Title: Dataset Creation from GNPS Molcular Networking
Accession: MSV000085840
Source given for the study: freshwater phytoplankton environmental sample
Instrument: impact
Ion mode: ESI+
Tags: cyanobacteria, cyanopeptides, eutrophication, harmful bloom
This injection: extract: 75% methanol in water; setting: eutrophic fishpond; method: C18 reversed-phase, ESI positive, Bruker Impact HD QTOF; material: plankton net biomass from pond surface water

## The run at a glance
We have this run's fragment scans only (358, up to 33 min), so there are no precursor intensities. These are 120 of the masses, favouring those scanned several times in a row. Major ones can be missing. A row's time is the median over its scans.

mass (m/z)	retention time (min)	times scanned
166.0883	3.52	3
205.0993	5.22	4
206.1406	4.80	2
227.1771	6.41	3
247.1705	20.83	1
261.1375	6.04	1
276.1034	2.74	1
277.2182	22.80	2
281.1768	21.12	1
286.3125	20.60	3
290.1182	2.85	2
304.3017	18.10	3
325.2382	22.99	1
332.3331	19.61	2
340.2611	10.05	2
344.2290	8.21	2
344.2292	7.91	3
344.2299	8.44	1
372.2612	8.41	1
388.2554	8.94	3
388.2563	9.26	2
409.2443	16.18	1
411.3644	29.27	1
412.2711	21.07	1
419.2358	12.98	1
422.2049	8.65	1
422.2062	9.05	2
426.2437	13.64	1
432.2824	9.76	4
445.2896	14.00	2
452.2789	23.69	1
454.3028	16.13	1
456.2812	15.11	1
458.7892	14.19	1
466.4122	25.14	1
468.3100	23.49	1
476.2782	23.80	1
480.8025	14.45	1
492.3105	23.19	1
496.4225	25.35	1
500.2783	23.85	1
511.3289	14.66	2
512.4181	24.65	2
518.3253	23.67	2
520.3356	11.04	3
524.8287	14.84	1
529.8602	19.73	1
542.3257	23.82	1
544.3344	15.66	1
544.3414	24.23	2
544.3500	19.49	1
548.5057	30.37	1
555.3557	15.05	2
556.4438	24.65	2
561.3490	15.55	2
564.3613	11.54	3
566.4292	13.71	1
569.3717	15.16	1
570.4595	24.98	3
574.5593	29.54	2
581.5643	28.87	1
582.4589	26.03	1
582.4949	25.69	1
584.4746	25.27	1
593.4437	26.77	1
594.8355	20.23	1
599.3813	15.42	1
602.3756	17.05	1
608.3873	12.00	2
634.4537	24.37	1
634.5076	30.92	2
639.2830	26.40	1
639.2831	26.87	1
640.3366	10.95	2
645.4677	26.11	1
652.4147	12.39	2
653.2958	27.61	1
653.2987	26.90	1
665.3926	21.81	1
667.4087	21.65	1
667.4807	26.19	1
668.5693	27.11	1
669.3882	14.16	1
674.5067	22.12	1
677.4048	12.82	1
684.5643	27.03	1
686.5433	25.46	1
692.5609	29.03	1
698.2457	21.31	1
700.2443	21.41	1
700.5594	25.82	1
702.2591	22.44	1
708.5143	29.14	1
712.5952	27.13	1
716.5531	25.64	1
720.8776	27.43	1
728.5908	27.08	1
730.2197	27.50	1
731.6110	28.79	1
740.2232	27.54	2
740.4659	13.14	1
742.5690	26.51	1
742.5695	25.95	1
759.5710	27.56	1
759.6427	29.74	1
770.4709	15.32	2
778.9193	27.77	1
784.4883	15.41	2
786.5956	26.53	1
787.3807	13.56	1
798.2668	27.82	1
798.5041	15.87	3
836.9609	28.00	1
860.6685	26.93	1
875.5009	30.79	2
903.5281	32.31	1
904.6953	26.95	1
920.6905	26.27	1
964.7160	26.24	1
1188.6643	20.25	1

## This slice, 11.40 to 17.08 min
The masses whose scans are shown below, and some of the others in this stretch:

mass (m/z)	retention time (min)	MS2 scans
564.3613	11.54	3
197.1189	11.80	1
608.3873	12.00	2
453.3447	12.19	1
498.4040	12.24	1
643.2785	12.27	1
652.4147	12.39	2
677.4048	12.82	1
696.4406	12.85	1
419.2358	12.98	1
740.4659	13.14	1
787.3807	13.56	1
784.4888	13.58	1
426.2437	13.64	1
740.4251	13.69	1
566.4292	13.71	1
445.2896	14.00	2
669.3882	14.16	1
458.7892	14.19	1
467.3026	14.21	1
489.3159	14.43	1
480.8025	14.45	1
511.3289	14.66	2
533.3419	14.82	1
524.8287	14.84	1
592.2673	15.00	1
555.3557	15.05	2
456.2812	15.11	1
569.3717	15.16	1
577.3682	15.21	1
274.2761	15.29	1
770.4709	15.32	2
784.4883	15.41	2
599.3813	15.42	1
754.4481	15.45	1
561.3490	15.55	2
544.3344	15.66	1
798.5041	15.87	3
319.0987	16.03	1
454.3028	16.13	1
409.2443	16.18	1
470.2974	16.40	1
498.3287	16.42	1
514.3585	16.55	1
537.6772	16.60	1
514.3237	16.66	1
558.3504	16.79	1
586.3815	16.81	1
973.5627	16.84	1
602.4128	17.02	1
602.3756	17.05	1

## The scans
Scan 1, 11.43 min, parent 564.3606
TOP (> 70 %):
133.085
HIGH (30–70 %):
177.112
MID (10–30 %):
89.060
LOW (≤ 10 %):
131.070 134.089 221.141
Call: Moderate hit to dodecaethylene glycol, OCCOCCOCCOCCOCCOCCOCCOCCOCCOCCOCCOCCO; C24H50O13 as [M+NH4]+. The formula is firmer than the structure. Compound class: Organooxygen compounds.
Peak formulas, by exact mass: 89.060: C4H9O2+ | 131.070: C6H11O3+ | 177.112: C8H17O4+

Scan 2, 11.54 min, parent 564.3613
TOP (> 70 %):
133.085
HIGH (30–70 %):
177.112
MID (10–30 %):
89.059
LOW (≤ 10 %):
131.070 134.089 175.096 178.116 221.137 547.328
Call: [M+NH4]+ of C24H50O13. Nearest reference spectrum dodecaethylene glycol, C(COCCOCCOCCOCCO)OCCOCCOCCOCCOCCOCCOCCO; the fit is partial, so an isomer is as likely. (Organic oxygen compounds / Organooxygen compounds).
Peak formulas, by exact mass: 89.059: C4H9O2+ | 131.070: C6H11O3+ | 175.096: C8H15O4+ | 177.112: C8H17O4+ | 221.137: C10H21O5+ | 547.328: C24H51O13+

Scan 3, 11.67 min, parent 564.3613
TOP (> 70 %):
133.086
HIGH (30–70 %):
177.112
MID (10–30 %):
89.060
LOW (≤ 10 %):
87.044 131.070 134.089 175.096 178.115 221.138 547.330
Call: Tentative: dodecaethylene glycol (C24H50O13, [M+NH4]+), OCCOCCOCCOCCOCCOCCOCCOCCOCCOCCOCCOCCO, or a close isomer. Compound class: Organic oxygen compounds / Organooxygen compounds.
Peak formulas, by exact mass: 87.044: C4H7O2+ | 89.060: C4H9O2+ | 131.070: C6H11O3+ | 175.096: C8H15O4+ | 177.112: C8H17O4+ | 221.138: C10H21O5+ | 547.330: C24H51O13+

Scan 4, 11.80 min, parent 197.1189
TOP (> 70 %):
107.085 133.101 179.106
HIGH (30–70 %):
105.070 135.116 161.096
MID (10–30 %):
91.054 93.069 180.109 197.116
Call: [M+H]+, C11H16O3, CC1(C)CC(O)CC2(C)OC(=O)C=C12, Loliolide [level 2]. Belongs to Organoheterocyclic compounds / Benzofurans.
Peak formulas, by exact mass: 91.054: C7H7+ | 93.069: C7H9+ | 105.070: C8H9+ | 107.085: C8H11+ | 135.116: C10H15+ | 161.096: C11H13O+ | 179.106: C11H15O2+ | 197.116: C11H17O3+ (precursor)

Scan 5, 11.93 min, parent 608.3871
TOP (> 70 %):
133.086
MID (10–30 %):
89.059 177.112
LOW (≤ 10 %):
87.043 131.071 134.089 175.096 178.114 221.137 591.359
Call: Level 3: C26H54O14 | [M+NH4]+ | HO-PEG13-OH or isomer | OCCOCCOCCOCCOCCOCCOCCOCCOCCOCCOCCOCCOCCO.
Peak formulas, by exact mass: 87.043: C4H7O2+ | 89.059: C4H9O2+ | 177.112: C8H17O4+ | 221.137: C10H21O5+

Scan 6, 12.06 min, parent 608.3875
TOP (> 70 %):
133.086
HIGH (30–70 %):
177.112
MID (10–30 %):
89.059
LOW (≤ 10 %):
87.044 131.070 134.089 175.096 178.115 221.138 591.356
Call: Formula C26H54O14, ion [M+NH4]+. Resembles HO-PEG13-OH (OCCOCCOCCOCCOCCOCCOCCOCCOCCOCCOCCOCCOCCO) but not peak for peak; possibly an isomer.
Peak formulas, by exact mass: 87.044: C4H7O2+ | 89.059: C4H9O2+ | 177.112: C8H17O4+ | 221.138: C10H21O5+

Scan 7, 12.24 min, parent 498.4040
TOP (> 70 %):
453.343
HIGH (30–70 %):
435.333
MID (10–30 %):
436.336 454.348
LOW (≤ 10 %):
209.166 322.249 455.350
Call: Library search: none. No confident formula. Neutral losses: C2H7N to 453.343.

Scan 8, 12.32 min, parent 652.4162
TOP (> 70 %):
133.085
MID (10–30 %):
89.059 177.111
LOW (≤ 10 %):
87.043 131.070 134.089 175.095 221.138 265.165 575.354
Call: [M+NH4]+ of C28H58O15. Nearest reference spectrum HO-PEG14-OH, OCCOCCOCCOCCOCCOCCOCCOCCOCCOCCOCCOCCOCCOCCO; the fit is partial, so an isomer is as likely.
Peak formulas, by exact mass: 87.043: C4H7O2+ | 89.059: C4H9O2+ | 131.070: C6H11O3+ | 175.095: C8H15O4+ | 177.111: C8H17O4+ | 221.138: C10H21O5+

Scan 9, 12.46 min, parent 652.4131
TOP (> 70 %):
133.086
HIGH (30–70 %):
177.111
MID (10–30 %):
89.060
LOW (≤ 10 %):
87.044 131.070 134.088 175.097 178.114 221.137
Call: [M+NH4]+ of C28H58O15. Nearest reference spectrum HO-PEG14-OH, OCCOCCOCCOCCOCCOCCOCCOCCOCCOCCOCCOCCOCCOCCO; the fit is partial, so an isomer is as likely.
Peak formulas, by exact mass: 87.044: C4H7O2+ | 89.060: C4H9O2+ | 131.070: C6H11O3+ | 175.097: C8H15O4+ | 177.111: C8H17O4+ | 221.137: C10H21O5+

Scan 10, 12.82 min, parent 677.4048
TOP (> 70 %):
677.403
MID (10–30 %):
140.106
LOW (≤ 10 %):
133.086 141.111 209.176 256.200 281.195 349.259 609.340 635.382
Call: C37H53N6O6+; most likely C37H52N6O6 as [M+H]+. No structure assigned. Likely class: Carboxylic acids and derivatives.
Structure candidates for C37H52N6O6 [M+H]+, most likely first: Aeruginosin KB676, CC(C)=CCN(CCCCNC(=O)C1CC2CCC(O)CC2N1C(=O)C(Cc1ccccc1)NC(=O)C(O)Cc1ccc(O)cc1)C(=N)N 48% | not listed 52%
Peak formulas, by exact mass: 140.106: C8H14NO+ | 209.176: C11H21N4+ | 256.200: C13H26N3O2+ | 609.340: C32H45N6O6+ | 635.382: C36H51N4O6+ | 677.403: C37H53N6O6+ (precursor)

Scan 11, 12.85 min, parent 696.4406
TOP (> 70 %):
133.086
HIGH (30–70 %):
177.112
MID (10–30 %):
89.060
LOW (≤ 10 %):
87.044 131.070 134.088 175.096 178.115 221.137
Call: Likely HO-PEG15-OH, OCCOCCOCCOCCOCCOCCOCCOCCOCCOCCOCCOCCOCCOCCOCCO (C30H62O16, [M+NH4]+). Likely class: Organooxygen compounds.
Structure candidates for C30H62O16 [M+NH4]+, most likely first: HO-PEG15-OH, OCCOCCOCCOCCOCCOCCOCCOCCOCCOCCOCCOCCOCCOCCOCCO 72% | not listed 28%
Peak formulas, by exact mass: 89.060: C4H9O2+ (*CCOCCO) | 131.070: C6H11O3+ | 175.096: C8H15O4+ | 177.112: C8H17O4+ (*CCOCCOCCOCCO) | 221.137: C10H21O5+ (*CCOCCOCCOCCOCCO)

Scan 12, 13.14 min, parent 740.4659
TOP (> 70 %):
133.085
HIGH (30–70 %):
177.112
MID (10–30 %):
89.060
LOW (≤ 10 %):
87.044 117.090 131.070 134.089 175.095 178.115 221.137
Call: [M+NH4]+ of C32H66O17; probably HO-PEG16-OH, OCCOCCOCCOCCOCCOCCOCCOCCOCCOCCOCCOCCOCCOCCOCCOCCO or a near isomer. Likely class: Organooxygen compounds.
Structure candidates for C32H66O17 [M+NH4]+, most likely first: HO-PEG16-OH, OCCOCCOCCOCCOCCOCCOCCOCCOCCOCCOCCOCCOCCOCCOCCOCCO 48% | CCOC(O)COCCOCCOCCOCCOCCOCCOCCOCCOCCOCCOCCOCCOCCOCCO 3% | not listed 49%
Peak formulas, by exact mass: 89.060: C4H9O2+ | 131.070: C6H11O3+ | 177.112: C8H17O4+ | 221.137: C10H21O5+

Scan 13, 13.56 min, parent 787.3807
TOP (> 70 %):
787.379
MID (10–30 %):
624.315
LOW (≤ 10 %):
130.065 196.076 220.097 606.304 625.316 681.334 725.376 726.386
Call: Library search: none. No confident formula. By mass alone: 130.065 C9H8N+.

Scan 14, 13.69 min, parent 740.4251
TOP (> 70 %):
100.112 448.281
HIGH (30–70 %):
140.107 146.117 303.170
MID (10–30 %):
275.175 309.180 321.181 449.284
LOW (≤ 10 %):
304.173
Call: C39H58N5O9+; most likely C39H57N5O9 as [M+H]+. No structure assigned. Likely class: Peptidomimetics.
Structure candidates for C39H57N5O9 [M+H]+, most likely first: CCCCCC(N)C(O)C(=O)NC(Cc1ccc(O)cc1)C(=O)N(C)C(CC(C)C)C(=O)N1CCCC1C(=O)NC(Cc1ccc(O)cc1)C(=O)OC (in silico) 10% | not listed 90%
Peak formulas, by exact mass: 100.112: C6H14N+ | 140.107: C8H14NO+ | 146.117: C7H16NO2+ | 275.175: C16H23N2O2+ | 303.170: C17H23N2O3+ | 309.180: C16H25N2O4+ | 321.181: C17H25N2O4+ | 448.281: C24H38N3O5+

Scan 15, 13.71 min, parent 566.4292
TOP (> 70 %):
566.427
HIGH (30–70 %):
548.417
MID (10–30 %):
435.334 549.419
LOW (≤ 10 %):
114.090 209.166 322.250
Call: Tentatively O=C1CCCCCNC(=O)CCCCCNC(=O)CCCCCNC(=O)CCCCCNC(=O)CCCCCN1 (C30H55N5O5, [M+H]+). Likely class: Lactams.
Structure candidates for C30H55N5O5 [M+H]+, most likely first: O=C1CCCCCNC(=O)CCCCCNC(=O)CCCCCNC(=O)CCCCCNC(=O)CCCCCN1 62% | not listed 38%
Peak formulas, by exact mass: 114.090: C6H12NO+ | 209.166: C12H21N2O+ | 548.417: C30H54N5O4+ | 566.427: C30H56N5O5+ (precursor)

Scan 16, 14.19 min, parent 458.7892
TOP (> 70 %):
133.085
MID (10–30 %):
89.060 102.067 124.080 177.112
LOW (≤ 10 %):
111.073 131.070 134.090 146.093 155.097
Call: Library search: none. No confident formula. By mass alone: 131.070 C6H11O3+, 89.060 C4H9O2+.

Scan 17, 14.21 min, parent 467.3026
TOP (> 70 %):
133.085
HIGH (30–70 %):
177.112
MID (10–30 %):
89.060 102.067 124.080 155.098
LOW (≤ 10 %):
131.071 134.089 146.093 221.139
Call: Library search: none. No confident formula. By mass alone: 131.071 C6H11O3+, 89.060 C4H9O2+.

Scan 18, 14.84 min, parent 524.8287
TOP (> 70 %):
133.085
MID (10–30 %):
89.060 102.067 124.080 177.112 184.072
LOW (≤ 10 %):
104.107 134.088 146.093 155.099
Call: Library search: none. No confident formula. By mass alone: 104.107 C5H14NO+, 89.060 C4H9O2+.

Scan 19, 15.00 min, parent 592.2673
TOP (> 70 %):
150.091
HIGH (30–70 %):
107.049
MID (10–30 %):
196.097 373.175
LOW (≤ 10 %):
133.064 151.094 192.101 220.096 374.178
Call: [M+H]+ of C32H37N3O8; probably CC(=O)NC(CCc1ccc(O)cc1)C(=O)NC(CCc1ccc(O)cc1)C(=O)NC(CCc1ccc(O)cc1)C(=O)O or a near isomer. Likely class: Polypeptides.
Peak formulas, by exact mass: 107.049: C7H7O+ | 133.064: C9H9O+ | 150.091: C9H12NO+ | 196.097: C10H14NO3+ | 220.096: C12H14NO3+ | 373.175: C20H25N2O5+

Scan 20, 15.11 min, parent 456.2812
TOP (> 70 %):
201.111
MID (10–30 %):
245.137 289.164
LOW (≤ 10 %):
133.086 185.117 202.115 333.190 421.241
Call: C20H42NO10+; most likely C20H38O10 as [M+NH4]+. No structure assigned.
Structure candidates for C20H38O10 [M+NH4]+, most likely first: O=C(O)CCCCCCC(=O)OCCOCCOCCOCCOCCOCCO (in silico) 18% | not listed 82%
Peak formulas, by exact mass: 185.117: C10H17O3+ | 201.111: C10H17O4+ | 245.137: C12H21O5+ | 421.241: C20H37O9+

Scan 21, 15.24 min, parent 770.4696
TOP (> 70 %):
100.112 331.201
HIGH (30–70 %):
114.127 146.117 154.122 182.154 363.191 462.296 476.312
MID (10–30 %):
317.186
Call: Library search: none. No confident formula. By mass alone: 114.127 C7H16N+, 100.112 C6H14N+.

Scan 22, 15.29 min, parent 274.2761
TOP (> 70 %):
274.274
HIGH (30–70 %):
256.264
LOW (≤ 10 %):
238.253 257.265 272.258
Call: Tentative composition C16H36NO2+.
Peak formulas, by exact mass: 238.253: C16H32N+ | 256.264: C16H34NO+ | 274.274: C16H36NO2+ (precursor)

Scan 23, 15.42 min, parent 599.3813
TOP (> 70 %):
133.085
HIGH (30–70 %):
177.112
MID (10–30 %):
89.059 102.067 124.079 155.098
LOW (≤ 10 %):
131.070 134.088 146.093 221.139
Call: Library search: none. No confident formula. By mass alone: 131.070 C6H11O3+, 89.059 C4H9O2+.

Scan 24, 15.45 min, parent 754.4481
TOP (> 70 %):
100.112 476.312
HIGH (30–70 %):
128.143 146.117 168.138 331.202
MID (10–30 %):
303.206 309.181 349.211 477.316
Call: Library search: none. No confident formula. By mass alone: 128.143 C8H18N+, 100.112 C6H14N+.

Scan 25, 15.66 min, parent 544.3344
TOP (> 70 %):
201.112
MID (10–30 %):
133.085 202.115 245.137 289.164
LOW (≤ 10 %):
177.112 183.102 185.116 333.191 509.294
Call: Tentatively O=C(CCCCCCC(=O)OCCOCCOCCOCCO)OCCOCCOCCOCCO (C24H46O12, [M+NH4]+).
Structure candidates for C24H46O12 [M+NH4]+, most likely first: O=C(CCCCCCC(=O)OCCOCCOCCOCCO)OCCOCCOCCOCCO 59% | not listed 41%
Peak formulas, by exact mass: 177.112: C8H17O4+ | 185.116: C10H17O3+ | 201.112: C10H17O4+ | 245.137: C12H21O5+ | 289.164: C14H25O6+ | 509.294: C24H45O11+

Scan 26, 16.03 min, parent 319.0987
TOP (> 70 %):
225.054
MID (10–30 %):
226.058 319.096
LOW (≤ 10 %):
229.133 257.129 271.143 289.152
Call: Tentatively Phenolphthalein, O=C1OC(c2ccc(O)cc2)(c2ccc(O)cc2)c2ccccc21 or a related isomer (C20H14O4, [M+H]+).
Structure candidates for C20H14O4 [M+H]+, most likely first: Phenolphthalein, O=C1OC(c2ccc(O)cc2)(c2ccc(O)cc2)c2ccccc21 49% | Diphenyl-phthalate, O=C(Oc1ccccc1)c1ccccc1C(=O)Oc1ccccc1 3% | not listed 48%
Peak formulas, by exact mass: 225.054: C14H9O3+ | 319.096: C20H15O4+ (precursor)

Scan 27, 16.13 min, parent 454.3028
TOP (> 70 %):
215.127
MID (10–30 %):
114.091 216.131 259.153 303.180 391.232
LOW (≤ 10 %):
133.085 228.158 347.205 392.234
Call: C21H44NO9+; most likely C21H40O9 as [M+NH4]+. No structure assigned.
Peak formulas, by exact mass: 215.127: C11H19O4+ | 391.232: C19H35O8+

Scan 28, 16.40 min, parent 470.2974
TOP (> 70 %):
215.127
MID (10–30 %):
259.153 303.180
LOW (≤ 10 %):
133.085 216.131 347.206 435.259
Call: C21H44NO10+; most likely C21H40O10 as [M+NH4]+. No structure assigned.
Structure candidates for C21H40O10 [M+NH4]+, most likely first: O=C(O)CCCCCCCC(=O)OCCOCCOCCOCCOCCOCCO (in silico) 21% | not listed 79%
Peak formulas, by exact mass: 215.127: C11H19O4+ | 435.259: C21H39O9+

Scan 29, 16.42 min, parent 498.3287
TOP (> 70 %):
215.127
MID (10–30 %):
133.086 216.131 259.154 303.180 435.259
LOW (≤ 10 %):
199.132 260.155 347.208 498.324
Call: C23H48NO10+; most likely C23H44O10 as [M+NH4]+. No structure assigned.
Peak formulas, by exact mass: 215.127: C11H19O4+ | 259.154: C13H23O5+ | 435.259: C21H39O9+ | 498.324: C23H48NO10+ (precursor)

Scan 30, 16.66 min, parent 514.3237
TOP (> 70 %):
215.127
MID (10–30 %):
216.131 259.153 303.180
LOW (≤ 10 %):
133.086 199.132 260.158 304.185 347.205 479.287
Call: C23H48NO11+; most likely C23H44O11 as [M+NH4]+. No structure assigned.
Structure candidates for C23H44O11 [M+NH4]+, most likely first: O=C(O)CCCCCCCC(=O)OCCOCCOCCOCCOCCOCCOCCO (in silico) 15% | O=C(CCCCCCCC(=O)OCCOCCOCCOCCO)OCCOCCOCCO (in silico) 7% | not listed 78%
Peak formulas, by exact mass: 215.127: C11H19O4+ | 259.153: C13H23O5+ | 479.287: C23H43O10+

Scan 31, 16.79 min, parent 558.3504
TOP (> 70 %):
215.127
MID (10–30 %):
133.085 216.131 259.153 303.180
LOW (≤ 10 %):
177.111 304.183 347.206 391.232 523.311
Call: C25H52NO12+; most likely C25H48O12 as [M+NH4]+. No structure assigned.
Structure candidates for C25H48O12 [M+NH4]+, most likely first: O=C(O)CCCCCCCC(=O)OCCOCCOCCOCCOCCOCCOCCOCCO (in silico) 13% | O=C(CCCCCCCC(=O)OCCOCCOCCOCCO)OCCOCCOCCOCCO (in silico) 9% | not listed 78%
Peak formulas, by exact mass: 215.127: C11H19O4+ | 259.153: C13H23O5+ | 303.180: C15H27O6+

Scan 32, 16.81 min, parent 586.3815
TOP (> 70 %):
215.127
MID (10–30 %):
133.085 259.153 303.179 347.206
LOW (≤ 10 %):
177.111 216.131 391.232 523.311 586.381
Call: C27H56NO12+; most likely C27H52O12 as [M+NH4]+. No structure assigned.
Peak formulas, by exact mass: 177.111: C8H17O4+ | 215.127: C11H19O4+ | 259.153: C13H23O5+ | 303.179: C15H27O6+ | 523.311: C25H47O11+ | 586.381: C27H56NO12+ (precursor)

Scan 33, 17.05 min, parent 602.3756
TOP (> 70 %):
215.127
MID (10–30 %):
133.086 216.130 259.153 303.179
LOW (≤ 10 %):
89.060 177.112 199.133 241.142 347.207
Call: C27H56NO13+; most likely C27H52O13 as [M+NH4]+. No structure assigned.
Structure candidates for C27H52O13 [M+NH4]+, most likely first: O=C(O)CCCCCCCC(=O)OCCOCCOCCOCCOCCOCCOCCOCCOCCO (in silico) 15% | O=C(CCCCCCCC(=O)OCCOCCOCCOCCOCCO)OCCOCCOCCOCCO (in silico) 7% | not listed 78%
Peak formulas, by exact mass: 177.112: C8H17O4+ | 199.133: C11H19O3+ | 215.127: C11H19O4+ | 259.153: C13H23O5+ | 303.179: C15H27O6+

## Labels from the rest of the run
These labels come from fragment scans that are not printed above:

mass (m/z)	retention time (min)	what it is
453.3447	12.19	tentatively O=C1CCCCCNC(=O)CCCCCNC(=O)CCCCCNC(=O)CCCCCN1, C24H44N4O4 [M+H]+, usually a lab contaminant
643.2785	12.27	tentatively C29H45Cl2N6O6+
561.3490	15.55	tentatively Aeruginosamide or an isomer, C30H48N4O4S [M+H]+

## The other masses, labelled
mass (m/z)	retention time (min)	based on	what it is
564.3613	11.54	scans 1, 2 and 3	tentatively dodecaethylene glycol or an isomer, C24H50O13 [M+NH4]+, usually a lab contaminant
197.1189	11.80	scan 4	putatively Loliolide, C11H16O3 [M+H]+
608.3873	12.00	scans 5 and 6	tentatively HO-PEG13-OH or an isomer, C26H54O14 [M+NH4]+, usually a lab contaminant
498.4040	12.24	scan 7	unknown
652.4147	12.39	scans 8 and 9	tentatively HO-PEG14-OH or an isomer, C28H58O15 [M+NH4]+, usually a lab contaminant
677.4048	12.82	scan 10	probably C37H52N6O6 [M+H]+
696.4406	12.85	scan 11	likely HO-PEG15-OH, C30H62O16 [M+NH4]+, usually a lab contaminant
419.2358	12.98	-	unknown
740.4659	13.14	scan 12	likely HO-PEG16-OH or an isomer, C32H66O17 [M+NH4]+, usually a lab contaminant
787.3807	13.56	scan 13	unknown
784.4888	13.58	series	probably an ethoxylated polymer, one of a series with steps of C2H4O
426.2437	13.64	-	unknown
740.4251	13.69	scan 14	probably C39H57N5O9 [M+H]+
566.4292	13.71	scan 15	tentatively O=C1CCCCCNC(=O)CCCCCNC(=O)CCCCCNC(=O)CCCCCNC(=O)CCCCCN1, C30H55N5O5 [M+H]+, usually a lab contaminant
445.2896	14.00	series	probably an ethoxylated polymer, one of a series with steps of C2H4O
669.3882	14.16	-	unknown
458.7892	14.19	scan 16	unknown
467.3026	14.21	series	probably an ethoxylated polymer, one of a series with steps of C2H4O
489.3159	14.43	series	probably an ethoxylated polymer, one of a series with steps of C2H4O
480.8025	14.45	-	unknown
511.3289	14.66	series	probably an ethoxylated polymer, one of a series with steps of C2H4O
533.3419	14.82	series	probably an ethoxylated polymer, one of a series with steps of C2H4O
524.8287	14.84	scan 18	unknown
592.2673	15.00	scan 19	likely CC(=O)NC(CCc1ccc(O)cc1)C(=O)NC(CCc1ccc(O)cc1)C(=O)NC(CCc1ccc(O)cc1)C(=O)O or an isomer, C32H37N3O8 [M+H]+
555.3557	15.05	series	probably an ethoxylated polymer, one of a series with steps of C2H4O
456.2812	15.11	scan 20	probably C20H38O10 [M+NH4]+
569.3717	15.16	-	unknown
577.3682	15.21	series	probably an ethoxylated polymer, one of a series with steps of C2H4O
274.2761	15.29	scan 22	tentatively C16H36NO2+
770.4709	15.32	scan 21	unknown
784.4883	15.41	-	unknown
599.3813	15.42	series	probably an ethoxylated polymer, one of a series with steps of C2H4O
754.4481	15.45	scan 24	unknown
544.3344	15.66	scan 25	tentatively O=C(CCCCCCC(=O)OCCOCCOCCOCCO)OCCOCCOCCOCCO, C24H46O12 [M+NH4]+, usually a lab contaminant
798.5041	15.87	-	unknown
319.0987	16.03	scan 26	tentatively Phenolphthalein or an isomer, C20H14O4 [M+H]+, usually a lab contaminant
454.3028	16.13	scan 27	probably C21H40O9 [M+NH4]+
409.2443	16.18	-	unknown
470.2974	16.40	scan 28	probably C21H40O10 [M+NH4]+
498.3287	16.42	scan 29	probably C23H44O10 [M+NH4]+
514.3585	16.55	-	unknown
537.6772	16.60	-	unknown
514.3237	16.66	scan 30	probably C23H44O11 [M+NH4]+
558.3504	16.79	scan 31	probably C25H48O12 [M+NH4]+
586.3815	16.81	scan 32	probably C27H52O12 [M+NH4]+
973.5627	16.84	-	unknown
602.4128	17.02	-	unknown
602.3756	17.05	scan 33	probably C27H52O13 [M+NH4]+